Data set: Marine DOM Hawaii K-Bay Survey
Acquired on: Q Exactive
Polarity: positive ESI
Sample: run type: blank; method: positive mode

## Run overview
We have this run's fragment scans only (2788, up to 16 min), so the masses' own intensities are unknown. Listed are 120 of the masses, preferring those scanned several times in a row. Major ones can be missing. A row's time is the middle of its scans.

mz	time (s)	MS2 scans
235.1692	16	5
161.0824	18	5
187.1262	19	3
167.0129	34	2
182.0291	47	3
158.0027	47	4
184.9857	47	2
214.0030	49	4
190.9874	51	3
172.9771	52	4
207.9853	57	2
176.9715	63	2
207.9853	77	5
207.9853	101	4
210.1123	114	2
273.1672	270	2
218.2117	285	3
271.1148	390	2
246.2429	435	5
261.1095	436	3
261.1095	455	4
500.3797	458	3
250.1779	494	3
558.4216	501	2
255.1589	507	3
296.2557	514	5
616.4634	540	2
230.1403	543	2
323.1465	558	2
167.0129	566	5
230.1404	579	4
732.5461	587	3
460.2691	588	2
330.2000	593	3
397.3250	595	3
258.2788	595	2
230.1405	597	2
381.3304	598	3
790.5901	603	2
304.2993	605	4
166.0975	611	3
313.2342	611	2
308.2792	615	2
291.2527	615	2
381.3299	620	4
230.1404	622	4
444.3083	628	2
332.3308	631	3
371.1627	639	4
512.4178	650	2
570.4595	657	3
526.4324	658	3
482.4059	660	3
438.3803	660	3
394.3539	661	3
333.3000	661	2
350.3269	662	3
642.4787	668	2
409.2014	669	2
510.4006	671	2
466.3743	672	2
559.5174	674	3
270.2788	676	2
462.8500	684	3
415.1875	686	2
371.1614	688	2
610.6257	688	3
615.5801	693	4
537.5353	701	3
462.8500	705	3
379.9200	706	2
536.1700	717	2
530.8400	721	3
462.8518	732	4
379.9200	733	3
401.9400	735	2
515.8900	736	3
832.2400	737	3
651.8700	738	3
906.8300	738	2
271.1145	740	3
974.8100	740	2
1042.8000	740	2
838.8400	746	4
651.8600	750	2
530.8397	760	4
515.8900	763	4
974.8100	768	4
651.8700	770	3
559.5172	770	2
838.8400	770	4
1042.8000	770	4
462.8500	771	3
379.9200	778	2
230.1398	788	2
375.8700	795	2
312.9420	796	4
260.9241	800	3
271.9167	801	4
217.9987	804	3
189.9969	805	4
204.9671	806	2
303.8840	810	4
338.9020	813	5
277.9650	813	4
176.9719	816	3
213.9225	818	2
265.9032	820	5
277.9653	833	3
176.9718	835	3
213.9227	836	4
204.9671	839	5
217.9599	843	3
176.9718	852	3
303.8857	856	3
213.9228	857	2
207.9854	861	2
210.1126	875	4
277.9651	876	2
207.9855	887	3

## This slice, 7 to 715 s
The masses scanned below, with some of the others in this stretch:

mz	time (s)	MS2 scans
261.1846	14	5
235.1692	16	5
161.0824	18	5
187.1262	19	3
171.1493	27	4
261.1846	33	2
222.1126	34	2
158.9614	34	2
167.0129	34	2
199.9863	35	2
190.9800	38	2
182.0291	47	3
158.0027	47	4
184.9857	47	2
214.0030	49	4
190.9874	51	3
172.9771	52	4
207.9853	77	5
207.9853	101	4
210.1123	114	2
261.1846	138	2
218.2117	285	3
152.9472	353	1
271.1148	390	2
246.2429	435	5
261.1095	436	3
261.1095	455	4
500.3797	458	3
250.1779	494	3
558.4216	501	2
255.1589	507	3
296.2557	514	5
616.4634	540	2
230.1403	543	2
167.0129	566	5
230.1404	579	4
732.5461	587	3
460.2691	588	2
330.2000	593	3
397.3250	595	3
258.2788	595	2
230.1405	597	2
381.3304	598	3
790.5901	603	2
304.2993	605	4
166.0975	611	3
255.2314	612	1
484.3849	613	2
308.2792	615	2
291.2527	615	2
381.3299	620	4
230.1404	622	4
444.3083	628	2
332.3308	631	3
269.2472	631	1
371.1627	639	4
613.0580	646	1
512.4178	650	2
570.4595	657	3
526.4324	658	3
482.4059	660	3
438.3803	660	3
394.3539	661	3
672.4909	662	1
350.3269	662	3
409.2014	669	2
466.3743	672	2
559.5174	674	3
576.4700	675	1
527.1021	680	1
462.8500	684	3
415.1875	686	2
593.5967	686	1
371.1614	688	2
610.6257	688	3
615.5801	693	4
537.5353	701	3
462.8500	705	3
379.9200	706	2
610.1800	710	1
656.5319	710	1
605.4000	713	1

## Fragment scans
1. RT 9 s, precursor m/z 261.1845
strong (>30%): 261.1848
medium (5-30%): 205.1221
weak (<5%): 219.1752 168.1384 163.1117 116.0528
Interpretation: C17H25O2+; most likely C17H24O2 as [M+H]+. No structure assigned. Confidence 0.78.
Ranked candidates for C17H24O2 [M+H]+:
  3,6a-diethyl-2,3,5,6,8,9-hexahydro-1H-benzo[f]chromen-7-one, CCC1CCC2=C(CCC3(CC)C(=O)CCC=C23)O1, p=0.26
  none of these, p=0.74
Fragment ions:
  m/z 163.1117 C11H15O+ loss of C6H10O
  m/z 205.1221 C13H17O2+ loss of C4H8
  m/z 219.1752 C15H23O+ loss of C2H2O
  m/z 261.1848 C17H25O2+ (precursor)

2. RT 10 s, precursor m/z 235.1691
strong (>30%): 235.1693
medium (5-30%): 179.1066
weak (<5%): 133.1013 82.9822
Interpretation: C15H23O2+; most likely C15H22O2 as [M+H]+. No structure assigned. Confidence 0.88.
Fragment ions:
  m/z 133.1013 C10H13+ loss of C5H10O2
  m/z 179.1066 C11H15O2+ loss of C4H8
  m/z 235.1693 C15H23O2+ (precursor)

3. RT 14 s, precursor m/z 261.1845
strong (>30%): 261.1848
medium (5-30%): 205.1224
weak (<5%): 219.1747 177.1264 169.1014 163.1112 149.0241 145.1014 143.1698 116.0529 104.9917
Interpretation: C17H25O2+; most likely C17H24O2 as [M+H]+. No structure assigned. Confidence 0.78.
Ranked candidates for C17H24O2 [M+H]+:
  CC(=O)Oc1c2cc(C(C)(C)C)cc1CCCCC2, p=0.34
  3,6a-diethyl-2,3,5,6,8,9-hexahydro-1H-benzo[f]chromen-7-one, CCC1CCC2=C(CCC3(CC)C(=O)CCC=C23)O1, p=0.06
  CC(C)c1cc(C(C)(C)C)cc2c1OC(=O)CC2C, p=0.05
  none of these, p=0.55
Fragment ions:
  m/z 145.1014 C11H13+ loss of C6H12O2
  m/z 163.1112 C11H15O+ loss of C6H10O
  m/z 177.1264 C12H17O+ loss of C5H8O
  m/z 205.1224 C13H17O2+ loss of C4H8
  m/z 219.1747 C15H23O+ loss of C2H2O
  m/z 261.1848 C17H25O2+ (precursor)

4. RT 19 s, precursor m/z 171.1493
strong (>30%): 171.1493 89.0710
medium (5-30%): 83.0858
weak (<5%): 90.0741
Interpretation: C9H19N2O+; most likely C9H18N2O as [M+H]+. No structure assigned. Confidence 0.88.
Ranked candidates for C9H18N2O [M+H]+:
  3-Cyclohexyl-1,1-dimethylurea, CN(C)C(=O)NC1CCCCC1, p=0.25
  1-Cyclohexyl-3-ethylurea, CCNC(=O)NC1CCCCC1, p=0.05
  none of these, p=0.70
Fragment ions:
  m/z 83.0858 C6H11+ loss of C3H8N2O
  m/z 89.0710 C3H9N2O+ loss of C6H10
  m/z 171.1493 C9H19N2O+ (precursor)

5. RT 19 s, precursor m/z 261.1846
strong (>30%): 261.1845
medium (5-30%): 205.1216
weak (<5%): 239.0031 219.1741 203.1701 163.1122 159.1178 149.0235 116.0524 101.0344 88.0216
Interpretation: C17H25O2+; most likely C17H24O2 as [M+H]+. No structure assigned. This scan alone may not settle the call. Confidence 0.73.
Fragment ions:
  m/z 159.1178 C12H15+ loss of C5H10O2
  m/z 163.1122 C11H15O+ loss of C6H10O
  m/z 205.1216 C13H17O2+ loss of C4H8
  m/z 219.1741 C15H23O+ loss of C2H2O
  m/z 261.1845 C17H25O2+ (precursor)

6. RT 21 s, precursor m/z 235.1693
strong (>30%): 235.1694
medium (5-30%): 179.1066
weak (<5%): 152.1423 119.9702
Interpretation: C15H23O2+; most likely C15H22O2 as [M+H]+. No structure assigned. Confidence 0.87.
Fragment ions:
  m/z 179.1066 C11H15O2+ loss of C4H8
  m/z 235.1694 C15H23O2+ (precursor)

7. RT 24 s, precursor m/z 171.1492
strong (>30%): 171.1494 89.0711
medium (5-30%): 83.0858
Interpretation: C9H19N2O+; most likely C9H18N2O as [M+H]+. No structure assigned. Confidence 0.87.
Ranked candidates for C9H18N2O [M+H]+:
  3-Cyclohexyl-1,1-dimethylurea, CN(C)C(=O)NC1CCCCC1, p=0.24
  1-Cyclohexyl-3-ethylurea, CCNC(=O)NC1CCCCC1, p=0.05
  none of these, p=0.71
Fragment ions:
  m/z 83.0858 C6H11+ loss of C3H8N2O
  m/z 89.0711 C3H9N2O+ loss of C6H10
  m/z 171.1494 C9H19N2O+ (precursor)

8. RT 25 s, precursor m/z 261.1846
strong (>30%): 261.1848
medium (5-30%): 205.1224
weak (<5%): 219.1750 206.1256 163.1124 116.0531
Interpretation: C17H25O2+; most likely C17H24O2 as [M+H]+. No structure assigned. Confidence 0.90.
Fragment ions:
  m/z 163.1124 C11H15O+ loss of C6H10O
  m/z 205.1224 C13H17O2+ loss of C4H8
  m/z 219.1750 C15H23O+ loss of C2H2O
  m/z 261.1848 C17H25O2+ (precursor)

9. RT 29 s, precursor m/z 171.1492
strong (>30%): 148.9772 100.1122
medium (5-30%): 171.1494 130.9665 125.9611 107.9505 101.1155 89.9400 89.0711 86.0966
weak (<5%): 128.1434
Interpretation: C9H19N2O+; most likely C9H18N2O as [M+H]+. No structure assigned. Much of the strong signal is not assigned to this ion.

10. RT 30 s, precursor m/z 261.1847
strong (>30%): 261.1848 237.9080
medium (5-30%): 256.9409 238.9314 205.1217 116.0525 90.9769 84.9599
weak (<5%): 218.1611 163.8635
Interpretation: Likely inorganic or metal-containing ion. Confidence 0.80.

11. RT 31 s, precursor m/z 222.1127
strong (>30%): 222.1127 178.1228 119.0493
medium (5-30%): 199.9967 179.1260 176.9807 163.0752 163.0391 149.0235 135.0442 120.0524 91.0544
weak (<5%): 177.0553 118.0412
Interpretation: Ion formula probably C12H16NO3+. Confidence 0.69.
Fragment ions:
  m/z 91.0544 C7H7+ loss of C5H9NO3
  m/z 119.0493 C8H7O+ loss of C4H9NO2
  m/z 135.0442 C8H7O2+ loss of C4H9NO
  m/z 149.0235 C8H5O3+ loss of C4H11N
  m/z 163.0391 C9H7O3+ loss of C3H9N
  m/z 163.0752 C10H11O2+ loss of C2H5NO
  m/z 177.0553 C10H9O3+ loss of C2H7N
  m/z 178.1228 C11H16NO+ loss of CO2
  m/z 222.1127 C12H16NO3+ (precursor)

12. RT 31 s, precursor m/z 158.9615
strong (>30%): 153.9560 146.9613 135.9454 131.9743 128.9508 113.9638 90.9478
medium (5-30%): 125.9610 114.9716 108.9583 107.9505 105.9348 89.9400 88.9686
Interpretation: Likely salt cluster ion. Confidence 0.80.

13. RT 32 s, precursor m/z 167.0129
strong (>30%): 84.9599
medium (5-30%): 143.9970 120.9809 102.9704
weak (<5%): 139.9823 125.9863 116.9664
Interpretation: Likely inorganic or metal-containing ion. Confidence 0.80.

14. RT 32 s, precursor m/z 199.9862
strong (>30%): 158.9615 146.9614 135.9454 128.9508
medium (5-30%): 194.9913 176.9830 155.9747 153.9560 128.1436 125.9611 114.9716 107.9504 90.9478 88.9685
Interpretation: Likely inorganic or metal-containing ion. Confidence 0.80.

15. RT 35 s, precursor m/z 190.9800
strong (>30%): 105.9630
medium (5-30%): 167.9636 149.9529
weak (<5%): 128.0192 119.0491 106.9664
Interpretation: Likely inorganic or metal-containing ion. Confidence 0.80.

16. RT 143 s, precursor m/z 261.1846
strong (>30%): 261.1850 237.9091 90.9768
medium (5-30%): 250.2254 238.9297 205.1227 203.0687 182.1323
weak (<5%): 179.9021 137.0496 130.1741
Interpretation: Likely inorganic or metal-containing ion. Confidence 0.80.

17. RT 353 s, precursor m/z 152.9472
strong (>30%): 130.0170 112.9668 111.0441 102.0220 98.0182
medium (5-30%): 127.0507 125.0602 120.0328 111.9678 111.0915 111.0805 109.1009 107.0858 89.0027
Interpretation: Formula: undetermined. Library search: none.

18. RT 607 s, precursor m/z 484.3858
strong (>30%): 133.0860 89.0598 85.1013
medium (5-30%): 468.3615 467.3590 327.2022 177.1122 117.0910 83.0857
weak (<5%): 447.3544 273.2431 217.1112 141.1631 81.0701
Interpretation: C24H54NO8+; most likely C24H50O8 as [M+NH4]+. No structure assigned. Confidence 0.98. Likely class: Organooxygen compounds.
Ranked candidates for C24H50O8 [M+NH4]+:
  CCCCCCCCCCOCCOCCOCCOCCOCCOCCOCCO, p=0.50
  none of these, p=0.50
Fragment ions:
  m/z 83.0857 C6H11+
  m/z 85.1013 C6H13+
  m/z 89.0598 C4H9O2+
  m/z 117.0910 C6H13O2+
  m/z 133.0860 C6H13O3+
  m/z 141.1631 C10H21+
  m/z 177.1122 C8H17O4+
  m/z 327.2022 C14H31O8+ loss of C10H23N
  m/z 467.3590 C24H51O8+ loss of NH3

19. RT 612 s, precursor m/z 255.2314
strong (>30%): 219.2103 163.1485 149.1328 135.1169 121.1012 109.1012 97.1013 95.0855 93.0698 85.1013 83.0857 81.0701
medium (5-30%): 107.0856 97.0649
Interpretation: Ion formula C16H31O2+; adduct and structure open. Confidence 1.00.
Fragment ions:
  m/z 81.0701 C6H9+ loss of C10H22O2
  m/z 83.0857 C6H11+ loss of C10H20O2
  m/z 85.1013 C6H13+ loss of C10H18O2
  m/z 93.0698 C7H9+
  m/z 95.0855 C7H11+ loss of C9H20O2
  m/z 97.0649 C6H9O+ loss of C10H22O
  m/z 97.1013 C7H13+ loss of C9H18O2
  m/z 107.0856 C8H11+
  m/z 109.1012 C8H13+ loss of C8H18O2
  m/z 121.1012 C9H13+
  m/z 135.1169 C10H15+
  m/z 219.2103 C16H27+ loss of 2 H2O

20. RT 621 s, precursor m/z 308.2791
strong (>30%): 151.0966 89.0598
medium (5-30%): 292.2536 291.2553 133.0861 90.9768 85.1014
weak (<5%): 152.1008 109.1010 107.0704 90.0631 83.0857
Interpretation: C16H38NO4+; most likely C16H34O4 as [M+NH4]+. No structure assigned. Confidence 0.96. Likely class: Organooxygen compounds.
Ranked candidates for C16H34O4 [M+NH4]+:
  2-[2-(2-decoxyethoxy)ethoxy]ethanol, CCCCCCCCCCOCCOCCOCCO, p=0.49
  2-[2-[2-(8-methylnonoxy)ethoxy]ethoxy]ethanol, CC(C)CCCCCCCOCCOCCOCCO, p=0.14
  2-[2-[2-(3-methylnonoxy)ethoxy]ethoxy]ethanol, CCCCCCC(C)CCOCCOCCOCCO, p=0.06
  2-[2-[2-(7-methylnonoxy)ethoxy]ethoxy]ethanol, CCC(C)CCCCCCOCCOCCOCCO, p=0.04
  none of these, p=0.27
Fragment ions:
  m/z 85.1014 C6H13+
  m/z 151.0966 C6H15O4+ loss of C10H23N

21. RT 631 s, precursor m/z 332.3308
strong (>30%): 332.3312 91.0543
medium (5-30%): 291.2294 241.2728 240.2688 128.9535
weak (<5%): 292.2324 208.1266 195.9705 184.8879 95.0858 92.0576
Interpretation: [M]+ of C23H42N; a weak lead is Benzyl-dimethyl-tetradecylammonium, CCCCCCCCCCCCCC[N+](C)(C)Cc1ccccc1 or something close to it. This scan alone may not settle the call. Confidence 0.51.
Fragment ions:
  m/z 91.0543 C7H7+
  m/z 240.2688 C16H34N+ loss of C7H8
  m/z 332.3312 C23H42N+ (precursor)

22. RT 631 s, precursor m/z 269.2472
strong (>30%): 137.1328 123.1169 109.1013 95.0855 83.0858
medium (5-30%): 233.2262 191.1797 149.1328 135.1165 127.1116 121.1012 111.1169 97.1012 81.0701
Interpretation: C17H33O2+; most likely C17H32O2 as [M+H]+. No structure assigned. Confidence 0.83.
Fragment ions:
  m/z 81.0701 C6H9+ loss of C11H24O2
  m/z 83.0858 C6H11+ loss of C11H22O2
  m/z 95.0855 C7H11+ loss of C10H22O2
  m/z 97.1012 C7H13+ loss of C10H20O2
  m/z 109.1013 C8H13+ loss of C9H20O2
  m/z 111.1169 C8H15+ loss of C9H18O2
  m/z 121.1012 C9H13+
  m/z 123.1169 C9H15+ loss of C8H18O2
  m/z 127.1116 C8H15O+ loss of C9H18O
  m/z 135.1165 C10H15+
  m/z 137.1328 C10H17+ loss of C7H16O2
  m/z 191.1797 C14H23+
  m/z 233.2262 C17H29+ loss of 2 H2O

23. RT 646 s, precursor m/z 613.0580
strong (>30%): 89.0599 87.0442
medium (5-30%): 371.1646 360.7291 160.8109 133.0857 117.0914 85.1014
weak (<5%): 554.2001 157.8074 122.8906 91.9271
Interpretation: Formula: undetermined. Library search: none.

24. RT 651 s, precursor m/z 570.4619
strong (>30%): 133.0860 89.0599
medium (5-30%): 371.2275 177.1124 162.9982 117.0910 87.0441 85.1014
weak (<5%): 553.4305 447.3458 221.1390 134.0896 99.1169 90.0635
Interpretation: C29H64NO9+; most likely C29H60O9 as [M+NH4]+. No structure assigned. Confidence 0.97. Likely class: Organooxygen compounds.
Fragment ions:
  m/z 85.1014 C6H13+
  m/z 87.0441 C4H7O2+
  m/z 89.0599 C4H9O2+
  m/z 117.0910 C6H13O2+
  m/z 133.0860 C6H13O3+
  m/z 177.1124 C8H17O4+
  m/z 371.2275 C16H35O9+ loss of C13H29N
  m/z 553.4305 C29H61O9+ loss of NH3

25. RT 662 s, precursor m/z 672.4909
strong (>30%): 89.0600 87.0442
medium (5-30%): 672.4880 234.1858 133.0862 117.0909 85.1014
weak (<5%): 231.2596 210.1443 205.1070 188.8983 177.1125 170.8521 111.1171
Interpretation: C33H70NO12+; most likely C33H66O12 as [M+NH4]+. No structure assigned. Confidence 0.97.
Ranked candidates for C33H66O12 [M+NH4]+:
  CCCCCCCCCCCCOCCOCCOCCOCCOCCOCCOCCOCCOCCOCCC(=O)O, p=0.15
  CCCCCCCCCCCCOCCOCCOCCOCCOCCOCCOCCOCCOCCOCC(=O)OC, p=0.09
  CCCCCCCCCCCOCCOCCOCCOCCOCCOCCOCCOCCOCCOCCC(=O)OC (in silico), p=0.07
  none of these, p=0.69
Fragment ions:
  m/z 85.1014 C6H13+
  m/z 87.0442 C4H7O2+
  m/z 89.0600 C4H9O2+
  m/z 117.0909 C6H13O2+
  m/z 133.0862 C6H13O3+
  m/z 177.1125 C8H17O4+
  m/z 205.1070 C9H17O5+
  m/z 234.1858 C15H24NO+
  m/z 672.4880 C33H70NO12+ (precursor)

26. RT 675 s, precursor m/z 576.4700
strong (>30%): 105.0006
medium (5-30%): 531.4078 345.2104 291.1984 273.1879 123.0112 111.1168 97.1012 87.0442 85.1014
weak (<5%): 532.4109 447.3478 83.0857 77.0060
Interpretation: C32H66NO5S+; most likely C32H62O5S as [M+NH4]+. No structure assigned. Confidence 0.93. Likely class: Carboxylic acids and derivatives.
Fragment ions:
  m/z 83.0857 C6H11+
  m/z 85.1014 C6H13+
  m/z 87.0442 C4H7O2+
  m/z 97.1012 C7H13+
  m/z 105.0006 C3H5O2S+
  m/z 111.1168 C8H15+
  m/z 123.0112 C3H7O3S+
  m/z 273.1879 C15H29O2S+
  m/z 291.1984 C15H31O3S+
  m/z 531.4078 C30H59O5S+ loss of C2H7N

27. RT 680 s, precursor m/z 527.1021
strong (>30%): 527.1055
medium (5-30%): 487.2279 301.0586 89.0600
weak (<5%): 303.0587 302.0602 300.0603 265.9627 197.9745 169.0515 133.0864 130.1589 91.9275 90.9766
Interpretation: Formula: undetermined. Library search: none.

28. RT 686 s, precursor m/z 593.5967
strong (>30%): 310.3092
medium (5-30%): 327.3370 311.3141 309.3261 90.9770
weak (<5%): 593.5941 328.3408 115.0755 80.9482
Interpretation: [M+H]+ of C38H76N2O2; a weak lead is CCCCCCCCCCCCCCCCCC(=O)NCCNC(=O)CCCCCCCCCCCCCCCCC or something close to it. Confidence 0.52. Likely class: Fatty Acyls.
Ranked candidates for C38H76N2O2 [M+H]+:
  CCCCCCCCCCCCCCCCCC(=O)NCCNC(=O)CCCCCCCCCCCCCCCCC, p=0.44
  none of these, p=0.56
Fragment ions:
  m/z 309.3261 C20H41N2+
  m/z 310.3092 C20H40NO+
  m/z 327.3370 C20H43N2O+
  m/z 593.5941 C38H77N2O2+ (precursor)

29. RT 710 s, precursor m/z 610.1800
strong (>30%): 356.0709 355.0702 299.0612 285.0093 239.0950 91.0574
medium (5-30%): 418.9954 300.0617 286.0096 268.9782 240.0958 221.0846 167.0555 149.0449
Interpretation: Likely siloxane background ion. Confidence 0.95.

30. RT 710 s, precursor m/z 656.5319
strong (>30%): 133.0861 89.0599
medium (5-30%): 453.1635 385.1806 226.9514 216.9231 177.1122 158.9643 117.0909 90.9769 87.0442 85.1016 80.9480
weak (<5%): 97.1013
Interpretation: [M+NH4]+ of C34H70O10; a weak lead is CCCCCCCCCCCCCCCCOCCOCCOCCOCCOCCOCCOCCOCCOCCO or something close to it. Confidence 0.52.
Fragment ions:
  m/z 85.1016 C6H13+
  m/z 87.0442 C4H7O2+
  m/z 97.1013 C7H13+
  m/z 117.0909 C6H13O2+

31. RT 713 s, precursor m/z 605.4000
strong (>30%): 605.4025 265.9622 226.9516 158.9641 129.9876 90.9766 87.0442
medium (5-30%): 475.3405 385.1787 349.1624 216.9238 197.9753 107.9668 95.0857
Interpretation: Formula: undetermined. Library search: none.

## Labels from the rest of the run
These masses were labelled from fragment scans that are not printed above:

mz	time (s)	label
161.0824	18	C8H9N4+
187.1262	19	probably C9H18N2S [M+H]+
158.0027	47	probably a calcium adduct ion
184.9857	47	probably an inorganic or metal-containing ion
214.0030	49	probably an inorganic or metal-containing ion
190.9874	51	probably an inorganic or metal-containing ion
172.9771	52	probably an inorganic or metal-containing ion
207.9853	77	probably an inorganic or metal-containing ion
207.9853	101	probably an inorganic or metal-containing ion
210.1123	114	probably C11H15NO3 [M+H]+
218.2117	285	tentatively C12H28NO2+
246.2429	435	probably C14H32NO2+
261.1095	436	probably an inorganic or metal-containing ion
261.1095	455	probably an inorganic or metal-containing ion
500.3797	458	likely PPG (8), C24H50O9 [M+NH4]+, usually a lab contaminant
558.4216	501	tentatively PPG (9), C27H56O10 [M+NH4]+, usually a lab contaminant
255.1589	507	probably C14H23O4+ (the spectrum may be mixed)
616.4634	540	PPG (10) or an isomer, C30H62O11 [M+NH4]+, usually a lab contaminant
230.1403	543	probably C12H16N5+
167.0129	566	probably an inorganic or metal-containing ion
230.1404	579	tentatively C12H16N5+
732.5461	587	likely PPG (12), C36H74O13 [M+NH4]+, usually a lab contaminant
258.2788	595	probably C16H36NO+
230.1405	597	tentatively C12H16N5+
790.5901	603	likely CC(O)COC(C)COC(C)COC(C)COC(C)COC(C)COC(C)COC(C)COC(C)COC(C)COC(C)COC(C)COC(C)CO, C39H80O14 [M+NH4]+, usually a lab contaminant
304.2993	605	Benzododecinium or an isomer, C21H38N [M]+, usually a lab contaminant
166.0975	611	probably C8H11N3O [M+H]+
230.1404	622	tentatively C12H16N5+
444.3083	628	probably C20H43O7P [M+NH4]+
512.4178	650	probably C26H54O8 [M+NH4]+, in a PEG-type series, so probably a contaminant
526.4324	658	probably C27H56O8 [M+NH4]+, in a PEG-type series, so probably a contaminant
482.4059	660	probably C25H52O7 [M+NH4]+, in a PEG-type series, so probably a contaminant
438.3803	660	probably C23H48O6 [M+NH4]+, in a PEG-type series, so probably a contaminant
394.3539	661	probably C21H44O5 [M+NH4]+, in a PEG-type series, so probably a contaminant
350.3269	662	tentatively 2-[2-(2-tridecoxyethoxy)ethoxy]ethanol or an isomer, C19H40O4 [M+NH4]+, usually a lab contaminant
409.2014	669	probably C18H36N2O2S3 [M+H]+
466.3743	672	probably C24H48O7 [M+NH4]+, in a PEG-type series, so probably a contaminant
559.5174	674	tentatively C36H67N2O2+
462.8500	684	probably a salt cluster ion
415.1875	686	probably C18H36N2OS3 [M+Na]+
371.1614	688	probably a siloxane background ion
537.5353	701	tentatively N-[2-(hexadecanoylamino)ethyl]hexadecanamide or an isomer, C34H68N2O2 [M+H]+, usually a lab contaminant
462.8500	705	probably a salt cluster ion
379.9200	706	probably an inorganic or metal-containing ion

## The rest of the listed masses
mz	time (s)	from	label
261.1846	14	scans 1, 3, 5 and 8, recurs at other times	probably C17H24O2 [M+H]+ (perhaps background, or a peak's tail)
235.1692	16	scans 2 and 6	probably C15H22O2 [M+H]+
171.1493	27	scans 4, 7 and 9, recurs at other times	probably C9H18N2O [M+H]+ (perhaps background, or a peak's tail)
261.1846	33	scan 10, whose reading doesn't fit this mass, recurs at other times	unknown (perhaps background, or a peak's tail)
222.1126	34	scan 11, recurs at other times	tentatively C12H16NO3+ (perhaps background, or a peak's tail)
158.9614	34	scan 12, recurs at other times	probably a salt cluster ion (perhaps background, or a peak's tail)
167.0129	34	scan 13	probably an inorganic or metal-containing ion
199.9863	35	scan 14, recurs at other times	probably an inorganic or metal-containing ion (perhaps background, or a peak's tail)
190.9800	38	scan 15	probably an inorganic or metal-containing ion
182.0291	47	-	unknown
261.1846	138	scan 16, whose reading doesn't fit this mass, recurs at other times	unknown (perhaps background, or a peak's tail)
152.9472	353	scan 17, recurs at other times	unknown (perhaps background, or a peak's tail)
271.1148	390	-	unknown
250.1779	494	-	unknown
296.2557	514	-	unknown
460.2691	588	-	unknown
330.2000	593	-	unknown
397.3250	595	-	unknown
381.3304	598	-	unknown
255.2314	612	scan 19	C16H31O2+
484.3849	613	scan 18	probably C24H50O8 [M+NH4]+
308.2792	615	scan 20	probably C16H34O4 [M+NH4]+
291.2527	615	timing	probably [M+H]+ of the molecule that gives 308.2792 (C16H34O4)
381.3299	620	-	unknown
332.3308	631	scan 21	tentatively Benzyl-dimethyl-tetradecylammonium or an isomer, C23H42N [M]+, usually a lab contaminant
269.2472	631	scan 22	probably C17H32O2 [M+H]+
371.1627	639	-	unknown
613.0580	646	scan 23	unknown
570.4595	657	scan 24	probably C29H60O9 [M+NH4]+, in a PEG-type series, so probably a contaminant
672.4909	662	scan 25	probably C33H66O12 [M+NH4]+
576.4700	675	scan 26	probably C32H62O5S [M+NH4]+
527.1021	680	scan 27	unknown
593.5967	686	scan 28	tentatively CCCCCCCCCCCCCCCCCC(=O)NCCNC(=O)CCCCCCCCCCCCCCCCC or an isomer, C38H76N2O2 [M+H]+, usually a lab contaminant
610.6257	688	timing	probably [M+NH4]+ of the molecule that gives 593.5967 (C38H76N2O2), usually a lab contaminant
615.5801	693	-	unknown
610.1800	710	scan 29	probably a siloxane background ion
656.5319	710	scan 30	tentatively CCCCCCCCCCCCCCCCOCCOCCOCCOCCOCCOCCOCCOCCOCCO or an isomer, C34H70O10 [M+NH4]+, usually a lab contaminant
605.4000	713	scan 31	unknown

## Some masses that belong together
- At 615 s, 2 masses probably come from one molecule, C16H34O4: 308.2792 [M+NH4]+ and 291.2527 [M+H]+.
- At 686 s, 2 masses probably come from one molecule, tentatively CCCCCCCCCCCCCCCCCC(=O)NCCNC(=O)CCCCCCCCCCCCCCCCC or an isomer (C38H76N2O2), usually a lab contaminant: 593.5967 [M+H]+ and 610.6257 [M+NH4]+.